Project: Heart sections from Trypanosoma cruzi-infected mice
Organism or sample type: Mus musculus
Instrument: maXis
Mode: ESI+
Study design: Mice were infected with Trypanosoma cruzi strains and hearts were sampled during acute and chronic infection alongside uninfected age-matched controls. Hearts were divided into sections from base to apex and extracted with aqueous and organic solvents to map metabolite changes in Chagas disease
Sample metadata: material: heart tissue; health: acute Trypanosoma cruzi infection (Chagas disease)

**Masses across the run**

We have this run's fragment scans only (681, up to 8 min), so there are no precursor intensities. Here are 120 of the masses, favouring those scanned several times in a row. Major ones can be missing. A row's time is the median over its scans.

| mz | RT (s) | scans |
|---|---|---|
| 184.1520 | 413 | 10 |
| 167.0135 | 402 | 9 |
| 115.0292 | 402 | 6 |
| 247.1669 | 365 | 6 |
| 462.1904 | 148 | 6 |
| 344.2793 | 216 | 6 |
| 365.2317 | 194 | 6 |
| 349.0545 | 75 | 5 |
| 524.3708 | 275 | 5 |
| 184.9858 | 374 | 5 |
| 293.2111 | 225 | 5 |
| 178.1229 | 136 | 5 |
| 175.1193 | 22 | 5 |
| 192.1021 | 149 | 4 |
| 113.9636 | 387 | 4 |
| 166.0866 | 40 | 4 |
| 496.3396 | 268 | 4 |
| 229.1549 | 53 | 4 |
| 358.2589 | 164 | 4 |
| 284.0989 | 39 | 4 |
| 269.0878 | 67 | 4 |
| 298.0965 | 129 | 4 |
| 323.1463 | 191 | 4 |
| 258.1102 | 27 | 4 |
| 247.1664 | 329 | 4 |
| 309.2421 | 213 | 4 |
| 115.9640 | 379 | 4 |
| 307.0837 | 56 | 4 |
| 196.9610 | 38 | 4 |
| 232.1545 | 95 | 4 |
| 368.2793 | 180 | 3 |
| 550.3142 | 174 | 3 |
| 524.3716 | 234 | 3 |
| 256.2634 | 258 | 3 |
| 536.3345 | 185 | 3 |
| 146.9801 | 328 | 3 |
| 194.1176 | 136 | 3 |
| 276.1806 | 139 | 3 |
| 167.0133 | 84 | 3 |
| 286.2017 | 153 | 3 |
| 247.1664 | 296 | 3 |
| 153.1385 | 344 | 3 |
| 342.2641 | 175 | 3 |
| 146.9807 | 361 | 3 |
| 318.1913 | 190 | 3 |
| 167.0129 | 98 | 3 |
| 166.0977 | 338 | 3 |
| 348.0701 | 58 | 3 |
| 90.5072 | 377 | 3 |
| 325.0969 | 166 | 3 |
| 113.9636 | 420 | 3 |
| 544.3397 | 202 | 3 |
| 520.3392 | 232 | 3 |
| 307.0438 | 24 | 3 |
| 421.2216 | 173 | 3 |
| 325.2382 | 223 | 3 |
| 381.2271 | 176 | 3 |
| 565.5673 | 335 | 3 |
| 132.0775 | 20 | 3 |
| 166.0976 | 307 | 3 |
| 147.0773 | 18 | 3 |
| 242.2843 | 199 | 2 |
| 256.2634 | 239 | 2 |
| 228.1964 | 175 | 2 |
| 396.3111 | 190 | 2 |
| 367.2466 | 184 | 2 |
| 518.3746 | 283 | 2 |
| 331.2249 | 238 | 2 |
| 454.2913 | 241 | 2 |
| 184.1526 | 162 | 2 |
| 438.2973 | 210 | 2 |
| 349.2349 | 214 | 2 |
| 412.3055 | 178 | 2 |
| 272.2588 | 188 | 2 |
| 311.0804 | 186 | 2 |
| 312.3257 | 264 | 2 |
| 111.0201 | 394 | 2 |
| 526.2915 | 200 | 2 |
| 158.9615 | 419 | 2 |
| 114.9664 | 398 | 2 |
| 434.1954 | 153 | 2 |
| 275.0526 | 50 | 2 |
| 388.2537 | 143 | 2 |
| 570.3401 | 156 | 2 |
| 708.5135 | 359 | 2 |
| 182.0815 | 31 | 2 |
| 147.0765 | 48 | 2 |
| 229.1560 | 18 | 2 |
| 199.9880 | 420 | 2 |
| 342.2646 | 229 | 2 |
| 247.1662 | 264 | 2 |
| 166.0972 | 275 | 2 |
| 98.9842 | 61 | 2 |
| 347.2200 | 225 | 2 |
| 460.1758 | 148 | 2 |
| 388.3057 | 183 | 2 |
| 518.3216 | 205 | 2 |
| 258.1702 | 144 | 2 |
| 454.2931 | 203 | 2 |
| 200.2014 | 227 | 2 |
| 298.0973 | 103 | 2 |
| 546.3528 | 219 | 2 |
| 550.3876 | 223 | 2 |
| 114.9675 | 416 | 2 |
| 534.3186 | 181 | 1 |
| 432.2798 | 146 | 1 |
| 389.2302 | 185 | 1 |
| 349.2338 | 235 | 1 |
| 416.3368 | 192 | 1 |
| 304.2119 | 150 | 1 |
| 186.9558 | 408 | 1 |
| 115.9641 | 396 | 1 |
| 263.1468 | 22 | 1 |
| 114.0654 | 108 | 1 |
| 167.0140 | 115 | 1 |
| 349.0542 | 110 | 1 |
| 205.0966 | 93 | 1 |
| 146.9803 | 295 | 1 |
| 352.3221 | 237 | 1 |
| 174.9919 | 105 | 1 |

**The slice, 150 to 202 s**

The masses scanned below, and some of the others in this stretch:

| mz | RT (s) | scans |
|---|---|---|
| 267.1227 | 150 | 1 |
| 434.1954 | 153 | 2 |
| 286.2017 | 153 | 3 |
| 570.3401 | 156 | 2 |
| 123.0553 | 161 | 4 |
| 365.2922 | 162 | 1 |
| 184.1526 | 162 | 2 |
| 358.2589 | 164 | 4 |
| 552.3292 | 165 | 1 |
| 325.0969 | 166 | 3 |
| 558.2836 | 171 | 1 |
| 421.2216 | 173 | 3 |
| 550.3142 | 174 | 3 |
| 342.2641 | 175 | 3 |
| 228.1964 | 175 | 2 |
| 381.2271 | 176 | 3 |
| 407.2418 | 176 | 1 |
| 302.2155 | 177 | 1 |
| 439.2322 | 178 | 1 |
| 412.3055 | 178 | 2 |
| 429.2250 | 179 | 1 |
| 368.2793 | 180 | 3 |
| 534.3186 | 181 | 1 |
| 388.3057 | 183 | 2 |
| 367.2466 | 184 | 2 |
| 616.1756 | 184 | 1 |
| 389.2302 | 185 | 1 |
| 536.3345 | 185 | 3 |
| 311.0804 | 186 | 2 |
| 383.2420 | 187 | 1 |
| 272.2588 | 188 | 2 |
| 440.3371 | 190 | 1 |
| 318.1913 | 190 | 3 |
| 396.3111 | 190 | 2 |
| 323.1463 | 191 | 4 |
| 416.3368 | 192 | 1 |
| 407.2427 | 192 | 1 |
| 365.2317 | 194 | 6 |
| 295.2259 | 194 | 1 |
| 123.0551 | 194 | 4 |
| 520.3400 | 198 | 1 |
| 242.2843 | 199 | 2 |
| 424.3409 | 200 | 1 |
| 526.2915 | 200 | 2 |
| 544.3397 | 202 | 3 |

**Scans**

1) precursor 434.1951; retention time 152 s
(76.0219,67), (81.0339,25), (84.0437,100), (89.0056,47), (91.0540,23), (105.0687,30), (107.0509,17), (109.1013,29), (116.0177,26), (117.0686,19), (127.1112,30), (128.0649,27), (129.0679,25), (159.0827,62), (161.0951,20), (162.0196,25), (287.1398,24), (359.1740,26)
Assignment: Ion C18H32N3O7S+, likely [M+H]+ of C18H31N3O7S; structure open. Class: Carboxylic acids and derivatives. This scan alone may not settle the call.
Annotated peaks: 76.0219: C2H6NS+; 81.0339: C5H5O+; 84.0437: C4H6NO+; 89.0056: C3H5OS+; 91.0540: C7H7+; 109.1013: C8H13+; 127.1112: C8H15O+; 161.0951: C11H13O+; 287.1398: C16H19N2O3+; 359.1740: C17H29NO5S+•
Possible structures for C18H31N3O7S [M+H]+ (probability): CCCCCC(=O)CCSCC(NC(=O)CCC(N)C(=O)O)C(=O)NCC(=O)O (in silico) 17%; something else 83%

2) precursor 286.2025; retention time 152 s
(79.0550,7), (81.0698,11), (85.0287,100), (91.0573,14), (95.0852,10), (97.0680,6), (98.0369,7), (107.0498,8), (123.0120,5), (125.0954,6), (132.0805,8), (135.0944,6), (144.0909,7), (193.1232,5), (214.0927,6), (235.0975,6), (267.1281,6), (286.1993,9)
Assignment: Best ion formula, uncertain: C15H28NO4+.
Annotated peaks: 79.0550: C6H7+; 81.0698: C6H9+; 85.0287: C4H5O2+; 95.0852: C7H11+; 107.0498: C7H7O+; 125.0954: C8H13O+; 132.0805: C9H10N+; 193.1232: C12H17O2+; 286.1993: precursor

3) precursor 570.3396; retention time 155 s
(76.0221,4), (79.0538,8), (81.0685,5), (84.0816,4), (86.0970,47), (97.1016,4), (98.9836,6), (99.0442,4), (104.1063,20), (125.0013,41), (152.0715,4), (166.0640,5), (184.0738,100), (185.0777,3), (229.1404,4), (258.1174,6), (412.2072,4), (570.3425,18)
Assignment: By mass alone: 104.1063 C5H14NO+, 86.0970 C5H12N+, 79.0538 C6H7+. Often a marker: 104.1063 (choline); isomers are possible.

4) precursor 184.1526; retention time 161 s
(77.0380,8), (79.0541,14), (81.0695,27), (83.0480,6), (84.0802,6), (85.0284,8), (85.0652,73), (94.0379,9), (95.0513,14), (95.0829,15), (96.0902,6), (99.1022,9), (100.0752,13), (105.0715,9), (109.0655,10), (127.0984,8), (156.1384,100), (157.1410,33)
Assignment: Reads as inorganic or metal-containing ion. This scan alone may not settle the call.

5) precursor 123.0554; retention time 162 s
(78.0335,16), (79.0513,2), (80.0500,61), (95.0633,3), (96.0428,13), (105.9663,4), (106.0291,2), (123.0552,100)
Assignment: [M+H]+ of C6H6N2O, probably Nicotinamide, NC(=O)c1cccnc1.
Annotated peaks: 78.0335: C5H4N+; 80.0500: C5H6N+; 123.0552: precursor
Possible structures for C6H6N2O [M+H]+ (probability): Nicotinamide, NC(=O)c1cccnc1 89%; something else 11%

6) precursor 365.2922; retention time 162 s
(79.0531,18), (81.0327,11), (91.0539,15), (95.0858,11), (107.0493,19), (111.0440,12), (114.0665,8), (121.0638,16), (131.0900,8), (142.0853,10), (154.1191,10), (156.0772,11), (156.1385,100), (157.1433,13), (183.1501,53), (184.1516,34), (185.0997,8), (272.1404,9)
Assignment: Best ion formula, uncertain: C20H37N4O2+. This scan alone may not settle the call.
Annotated peaks: 81.0327: C5H5O+; 91.0539: C7H7+; 95.0858: C7H11+; 107.0493: C7H7O+; 111.0440: C6H7O2+; 114.0665: C4H8N3O+; 142.0853: C7H12NO2+; 156.0772: C6H10N3O2+; 156.1385: C9H18NO+; 183.1501: C10H19N2O+

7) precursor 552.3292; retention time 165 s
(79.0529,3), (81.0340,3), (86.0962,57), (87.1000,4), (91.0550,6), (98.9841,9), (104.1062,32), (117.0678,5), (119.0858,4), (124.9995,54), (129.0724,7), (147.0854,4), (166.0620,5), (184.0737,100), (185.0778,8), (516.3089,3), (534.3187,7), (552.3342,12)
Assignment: Tentatively the lipid PC 18:1;O (C26H50NO9P, [M+H]+).
Annotated peaks: 86.0962: C5H12N+; 91.0550: C7H7+; 98.9841: H4O4P+; 104.1062: C5H14NO+; 124.9995: C2H6O4P+; 166.0620: C5H13NO3P+; 184.0737: C5H15NO4P+; 534.3187: C26H49NO8P+; 552.3342: precursor

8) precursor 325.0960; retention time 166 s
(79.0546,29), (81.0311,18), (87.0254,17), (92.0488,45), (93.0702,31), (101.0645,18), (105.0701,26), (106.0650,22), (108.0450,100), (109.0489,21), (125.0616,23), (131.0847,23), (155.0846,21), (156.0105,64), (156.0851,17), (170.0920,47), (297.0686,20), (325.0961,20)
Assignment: Ion C13H17N4O4S+, likely [M+H]+ of C13H16N4O4S; structure open. This scan alone may not settle the call.
Annotated peaks: 79.0546: C6H7+; 81.0311: C3H3N3+•; 87.0254: C4H7S+; 92.0488: C6H6N+; 93.0702: C7H9+; 105.0701: C8H9+; 106.0650: C7H8N+; 108.0450: C6H6NO+; 131.0847: C10H11+; 156.0105: C6H6NO2S+; 170.0920: C7H12N3O2+; 325.0961: precursor

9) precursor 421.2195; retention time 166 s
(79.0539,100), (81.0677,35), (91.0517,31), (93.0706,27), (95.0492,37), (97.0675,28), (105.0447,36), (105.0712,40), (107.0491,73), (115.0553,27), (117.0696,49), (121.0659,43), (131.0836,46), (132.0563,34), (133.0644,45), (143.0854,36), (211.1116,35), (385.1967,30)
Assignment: Best ion formula, uncertain: C21H34NaO7+.
Annotated peaks: 79.0539: C6H7+; 93.0706: C7H9+; 95.0492: C6H7O+; 107.0491: C7H7O+; 117.0696: C9H9+; 132.0563: C9H8O+•; 133.0644: C9H9O+; 143.0854: C11H11+; 211.1116: C15H15O+

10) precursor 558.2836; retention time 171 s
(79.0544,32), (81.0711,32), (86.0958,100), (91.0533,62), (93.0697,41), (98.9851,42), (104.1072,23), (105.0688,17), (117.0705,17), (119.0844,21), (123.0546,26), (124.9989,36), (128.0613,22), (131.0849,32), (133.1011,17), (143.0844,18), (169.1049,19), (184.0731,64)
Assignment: By mass alone: 133.1011 C10H13+, 131.0849 C10H11+, 117.0705 C9H9+, 104.1072 C5H14NO+, 93.0697 C7H9+, 91.0533 C7H7+, 86.0958 C5H12N+, 79.0544 C6H7+. Often a marker: 104.1072 (choline), 91.0533 (benzyl or tropylium); isomers are possible.

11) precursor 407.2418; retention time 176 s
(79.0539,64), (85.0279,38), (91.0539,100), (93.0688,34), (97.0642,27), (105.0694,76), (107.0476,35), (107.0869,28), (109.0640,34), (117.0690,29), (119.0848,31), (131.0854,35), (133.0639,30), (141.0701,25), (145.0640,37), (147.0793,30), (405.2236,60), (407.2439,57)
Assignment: Best ion formula, uncertain: C23H35O6+. This scan alone may not settle the call.
Annotated peaks: 79.0539: C6H7+; 85.0279: C4H5O2+; 91.0539: C7H7+; 97.0642: C6H9O+; 105.0694: C8H9+; 109.0640: C7H9O+; 117.0690: C9H9+; 119.0848: C9H11+; 131.0854: C10H11+; 133.0639: C9H9O+; 141.0701: C11H9+; 145.0640: C10H9O+; 407.2439: precursor

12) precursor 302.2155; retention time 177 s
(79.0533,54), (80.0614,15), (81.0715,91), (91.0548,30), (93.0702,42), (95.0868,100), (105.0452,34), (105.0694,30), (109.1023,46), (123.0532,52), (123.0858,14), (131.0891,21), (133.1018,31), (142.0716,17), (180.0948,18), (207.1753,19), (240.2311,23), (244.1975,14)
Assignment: By mass alone: 93.0702 C7H9+, 91.0548 C7H7+. Often a marker: 91.0548 (benzyl or tropylium); isomers are possible.

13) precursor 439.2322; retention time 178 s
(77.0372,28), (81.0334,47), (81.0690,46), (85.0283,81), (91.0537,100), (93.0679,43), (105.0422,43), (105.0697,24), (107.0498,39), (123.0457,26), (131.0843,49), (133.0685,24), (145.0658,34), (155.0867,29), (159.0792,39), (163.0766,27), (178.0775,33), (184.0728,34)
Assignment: By mass alone: 107.0498 C7H7O+, 105.0697 C8H9+, 91.0537 C7H7+, 85.0283 C4H5O2+, 81.0690 C6H9+. Often a marker: 91.0537 (benzyl or tropylium); isomers are possible.

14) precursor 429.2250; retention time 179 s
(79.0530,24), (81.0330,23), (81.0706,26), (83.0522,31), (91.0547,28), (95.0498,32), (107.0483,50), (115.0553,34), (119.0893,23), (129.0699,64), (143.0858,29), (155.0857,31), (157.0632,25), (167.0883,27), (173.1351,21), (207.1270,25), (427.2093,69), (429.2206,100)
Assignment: By mass alone: 155.0857 C12H11+, 143.0858 C11H11+, 129.0699 C10H9+, 95.0498 C6H7O+, 91.0547 C7H7+, 81.0706 C6H9+. Often a marker: 91.0547 (benzyl or tropylium); isomers are possible.

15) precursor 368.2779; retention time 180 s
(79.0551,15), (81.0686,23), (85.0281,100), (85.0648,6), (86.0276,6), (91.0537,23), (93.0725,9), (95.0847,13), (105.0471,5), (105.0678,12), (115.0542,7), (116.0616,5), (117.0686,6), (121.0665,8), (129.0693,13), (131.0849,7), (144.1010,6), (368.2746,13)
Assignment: Tentatively the lipid CAR 14:2 (C21H38NO4, [M]+).
Annotated peaks: 79.0551: C6H7+; 85.0281: C4H5O2+; 85.0648: C5H9O+; 91.0537: C7H7+; 95.0847: C7H11+; 115.0542: C9H7+; 129.0693: C10H9+; 131.0849: C10H11+; 144.1010: C7H14NO2+

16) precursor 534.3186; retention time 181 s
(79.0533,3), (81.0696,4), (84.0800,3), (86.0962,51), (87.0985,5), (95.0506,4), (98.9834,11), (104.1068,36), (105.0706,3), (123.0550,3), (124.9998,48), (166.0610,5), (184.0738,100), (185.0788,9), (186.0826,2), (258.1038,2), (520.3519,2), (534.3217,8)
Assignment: Tentatively the lipid PC 18:2 (C26H48NO8P, [M+H]+).
Annotated peaks: 81.0696: C6H9+; 86.0962: C5H12N+; 98.9834: H4O4P+; 104.1068: C5H14NO+; 124.9998: C2H6O4P+; 184.0738: C5H15NO4P+; 534.3217: precursor

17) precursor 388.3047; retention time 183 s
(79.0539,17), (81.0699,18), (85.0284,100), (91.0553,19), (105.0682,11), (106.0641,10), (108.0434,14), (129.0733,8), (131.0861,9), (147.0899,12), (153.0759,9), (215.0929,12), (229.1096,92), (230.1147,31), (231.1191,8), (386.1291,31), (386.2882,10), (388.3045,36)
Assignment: Best ion formula, uncertain: C21H42NO5+. This scan alone may not settle the call.
Annotated peaks: 79.0539: C6H7+; 81.0699: C6H9+; 85.0284: C4H5O2+; 106.0641: C7H8N+; 108.0434: C6H6NO+; 131.0861: C10H11+; 153.0759: C5H13O5+; 388.3045: precursor

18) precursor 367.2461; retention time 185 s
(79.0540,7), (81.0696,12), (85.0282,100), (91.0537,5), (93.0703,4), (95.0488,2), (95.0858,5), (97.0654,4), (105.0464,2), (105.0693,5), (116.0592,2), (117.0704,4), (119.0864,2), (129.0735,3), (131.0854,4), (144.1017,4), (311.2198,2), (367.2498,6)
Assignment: Best ion formula, uncertain: C21H35O5+. This scan alone may not settle the call.
Annotated peaks: 79.0540: C6H7+; 81.0696: C6H9+; 85.0282: C4H5O2+; 91.0537: C7H7+; 93.0703: C7H9+; 95.0858: C7H11+; 105.0693: C8H9+; 367.2498: precursor

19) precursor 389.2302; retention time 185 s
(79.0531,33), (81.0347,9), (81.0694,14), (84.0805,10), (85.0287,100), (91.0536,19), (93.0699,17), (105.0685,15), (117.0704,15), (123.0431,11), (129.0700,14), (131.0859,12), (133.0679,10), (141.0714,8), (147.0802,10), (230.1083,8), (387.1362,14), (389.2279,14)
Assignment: Best ion formula, uncertain: C21H34NaO5+.
Annotated peaks: 81.0694: C6H9+; 85.0287: C4H5O2+; 91.0536: C7H7+; 93.0699: C7H9+; 117.0704: C9H9+; 123.0431: C7H7O2+; 129.0700: C10H9+; 131.0859: C10H11+; 147.0802: C10H11O+; 389.2279: precursor

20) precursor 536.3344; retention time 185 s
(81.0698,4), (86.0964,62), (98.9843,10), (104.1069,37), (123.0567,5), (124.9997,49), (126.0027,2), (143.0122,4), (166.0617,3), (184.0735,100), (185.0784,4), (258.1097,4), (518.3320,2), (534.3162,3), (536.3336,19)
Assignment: Ion C26H51NO8P+, likely [M+H]+ of C26H50NO8P; structure open.
Annotated peaks: 86.0964: C5H12N+; 98.9843: H4O4P+; 104.1069: C5H14NO+; 124.9997: C2H6O4P+; 184.0735: C5H15NO4P+; 258.1097: C8H21NO6P+; 536.3336: precursor

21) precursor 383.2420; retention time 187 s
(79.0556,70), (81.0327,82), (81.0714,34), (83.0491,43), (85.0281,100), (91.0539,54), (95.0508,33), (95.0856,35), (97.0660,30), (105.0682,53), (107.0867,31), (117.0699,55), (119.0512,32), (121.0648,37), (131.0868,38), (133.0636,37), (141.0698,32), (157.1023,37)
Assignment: Best ion formula, uncertain: C21H35O6+.

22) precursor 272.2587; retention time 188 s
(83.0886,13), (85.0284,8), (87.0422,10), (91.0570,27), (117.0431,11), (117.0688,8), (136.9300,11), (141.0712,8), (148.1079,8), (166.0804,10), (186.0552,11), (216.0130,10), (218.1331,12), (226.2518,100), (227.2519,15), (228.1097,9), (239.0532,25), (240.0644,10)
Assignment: Composition C16H34NO2+; not identified further. Much of the strong signal is not assigned to this ion.

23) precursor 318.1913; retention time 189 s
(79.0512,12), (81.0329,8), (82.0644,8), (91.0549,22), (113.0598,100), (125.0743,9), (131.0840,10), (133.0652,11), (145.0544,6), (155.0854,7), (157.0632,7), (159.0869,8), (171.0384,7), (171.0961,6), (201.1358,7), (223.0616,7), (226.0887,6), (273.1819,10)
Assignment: Best ion formula, uncertain: C15H28NO6+.
Annotated peaks: 81.0329: C5H5O+; 82.0644: C5H8N+; 91.0549: C7H7+; 113.0598: C6H9O2+; 133.0652: C9H9O+; 155.0854: C12H11+

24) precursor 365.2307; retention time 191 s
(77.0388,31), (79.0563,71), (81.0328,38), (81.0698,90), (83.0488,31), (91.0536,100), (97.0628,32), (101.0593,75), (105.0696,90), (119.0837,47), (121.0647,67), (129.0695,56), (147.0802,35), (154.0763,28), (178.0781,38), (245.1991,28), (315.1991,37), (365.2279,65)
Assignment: By mass alone: 129.0695 C10H9+, 105.0696 C8H9+, 91.0536 C7H7+, 81.0698 C6H9+, 77.0388 C6H5+. Often a marker: 91.0536 (benzyl or tropylium); isomers are possible. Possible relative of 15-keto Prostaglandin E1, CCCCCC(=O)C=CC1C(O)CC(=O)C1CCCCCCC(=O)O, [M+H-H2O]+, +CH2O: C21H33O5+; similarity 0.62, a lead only.

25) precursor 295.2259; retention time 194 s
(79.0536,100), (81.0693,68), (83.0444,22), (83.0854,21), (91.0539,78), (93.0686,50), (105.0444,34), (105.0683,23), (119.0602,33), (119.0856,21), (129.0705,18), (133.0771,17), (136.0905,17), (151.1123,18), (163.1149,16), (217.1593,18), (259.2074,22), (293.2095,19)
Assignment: Composition C18H31O3+; not identified further.

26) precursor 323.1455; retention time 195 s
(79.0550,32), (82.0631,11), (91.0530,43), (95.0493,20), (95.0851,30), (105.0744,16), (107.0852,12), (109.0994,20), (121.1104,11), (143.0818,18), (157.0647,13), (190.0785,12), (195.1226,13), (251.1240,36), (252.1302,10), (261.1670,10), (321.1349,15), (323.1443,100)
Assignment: Precursor loses C6H12O6 to 143.0818. By mass alone: 107.0852 C8H11+, 95.0851 C7H11+, 95.0493 C6H7O+, 79.0550 C6H7+.

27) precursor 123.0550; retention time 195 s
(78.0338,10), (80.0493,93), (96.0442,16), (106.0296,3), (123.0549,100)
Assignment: [M+H]+ of C6H6N2O, probably Nicotinamide, NC(=O)c1cccnc1.
Annotated peaks: 78.0338: C5H4N+; 80.0493: C5H6N+; 96.0442: C5H6NO+; 123.0549: precursor
Possible structures for C6H6N2O [M+H]+ (probability): Nicotinamide, NC(=O)c1cccnc1 90%; something else 10%

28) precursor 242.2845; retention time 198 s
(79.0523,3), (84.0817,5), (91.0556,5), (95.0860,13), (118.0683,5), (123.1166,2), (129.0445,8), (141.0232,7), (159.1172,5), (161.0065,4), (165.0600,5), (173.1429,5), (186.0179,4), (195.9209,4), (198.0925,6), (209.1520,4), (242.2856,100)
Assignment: Best ion formula, uncertain: C16H36N+.

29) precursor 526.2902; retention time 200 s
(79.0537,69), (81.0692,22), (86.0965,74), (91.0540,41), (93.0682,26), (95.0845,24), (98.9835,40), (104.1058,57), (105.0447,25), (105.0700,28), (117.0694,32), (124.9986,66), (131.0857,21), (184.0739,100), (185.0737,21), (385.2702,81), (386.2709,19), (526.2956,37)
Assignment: Best ion formula, uncertain: C27H45NO7P+.
Annotated peaks: 79.0537: C6H7+; 81.0692: C6H9+; 86.0965: C5H12N+; 91.0540: C7H7+; 95.0845: C7H11+; 98.9835: H4O4P+; 105.0700: C8H9+; 117.0694: C9H9+; 131.0857: C10H11+; 184.0739: C5H15NO4P+; 526.2956: precursor

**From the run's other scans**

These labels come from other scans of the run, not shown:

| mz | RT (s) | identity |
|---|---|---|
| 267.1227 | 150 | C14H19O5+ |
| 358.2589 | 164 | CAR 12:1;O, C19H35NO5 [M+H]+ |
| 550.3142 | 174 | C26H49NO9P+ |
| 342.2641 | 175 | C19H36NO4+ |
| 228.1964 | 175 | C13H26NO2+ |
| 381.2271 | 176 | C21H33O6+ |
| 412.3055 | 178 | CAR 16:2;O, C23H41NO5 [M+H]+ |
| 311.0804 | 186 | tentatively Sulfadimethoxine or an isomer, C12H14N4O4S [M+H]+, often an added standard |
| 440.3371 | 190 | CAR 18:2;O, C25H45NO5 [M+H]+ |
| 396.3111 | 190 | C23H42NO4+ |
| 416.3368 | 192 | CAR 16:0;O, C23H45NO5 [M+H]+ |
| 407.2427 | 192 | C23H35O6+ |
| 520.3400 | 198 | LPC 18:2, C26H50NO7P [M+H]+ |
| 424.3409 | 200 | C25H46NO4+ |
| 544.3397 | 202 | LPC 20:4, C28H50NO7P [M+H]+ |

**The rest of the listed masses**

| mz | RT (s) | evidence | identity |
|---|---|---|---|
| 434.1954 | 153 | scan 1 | probably C18H31N3O7S [M+H]+ |
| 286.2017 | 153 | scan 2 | tentatively C15H28NO4+ |
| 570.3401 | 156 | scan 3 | not assigned |
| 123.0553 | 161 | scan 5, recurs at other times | likely Nicotinamide, C6H6N2O [M+H]+ (perhaps background, or a peak's tail) |
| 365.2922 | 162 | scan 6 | tentatively C20H37N4O2+ |
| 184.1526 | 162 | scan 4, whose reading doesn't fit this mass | not assigned |
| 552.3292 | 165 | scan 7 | tentatively PC 18:1;O, C26H50NO9P [M+H]+ |
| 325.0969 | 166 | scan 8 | probably C13H16N4O4S [M+H]+ |
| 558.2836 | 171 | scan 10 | not assigned |
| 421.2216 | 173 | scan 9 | tentatively C21H34NaO7+ |
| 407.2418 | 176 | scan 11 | tentatively C23H35O6+ |
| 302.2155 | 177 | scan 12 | not assigned |
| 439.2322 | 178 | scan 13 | not assigned |
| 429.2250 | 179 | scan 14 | not assigned |
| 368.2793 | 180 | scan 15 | tentatively CAR 14:2, C21H38NO4 [M]+ |
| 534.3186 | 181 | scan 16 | tentatively PC 18:2, C26H48NO8P [M+H]+ |
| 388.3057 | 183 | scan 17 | tentatively C21H42NO5+ |
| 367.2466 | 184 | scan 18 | tentatively C21H35O5+ |
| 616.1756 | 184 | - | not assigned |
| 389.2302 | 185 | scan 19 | tentatively C21H34NaO5+ |
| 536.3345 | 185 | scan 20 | probably C26H50NO8P [M+H]+ |
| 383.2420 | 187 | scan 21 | tentatively C21H35O6+ |
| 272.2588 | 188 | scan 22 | probably C16H34NO2+ (the spectrum may be mixed) |
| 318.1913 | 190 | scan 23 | tentatively C15H28NO6+ |
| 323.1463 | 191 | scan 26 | not assigned |
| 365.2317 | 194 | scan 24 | not assigned |
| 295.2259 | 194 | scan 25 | probably C18H31O3+ |
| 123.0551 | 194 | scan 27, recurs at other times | likely Nicotinamide, C6H6N2O [M+H]+ (perhaps background, or a peak's tail) |
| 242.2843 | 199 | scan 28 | tentatively C16H36N+ |
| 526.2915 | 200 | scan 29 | tentatively C27H45NO7P+ |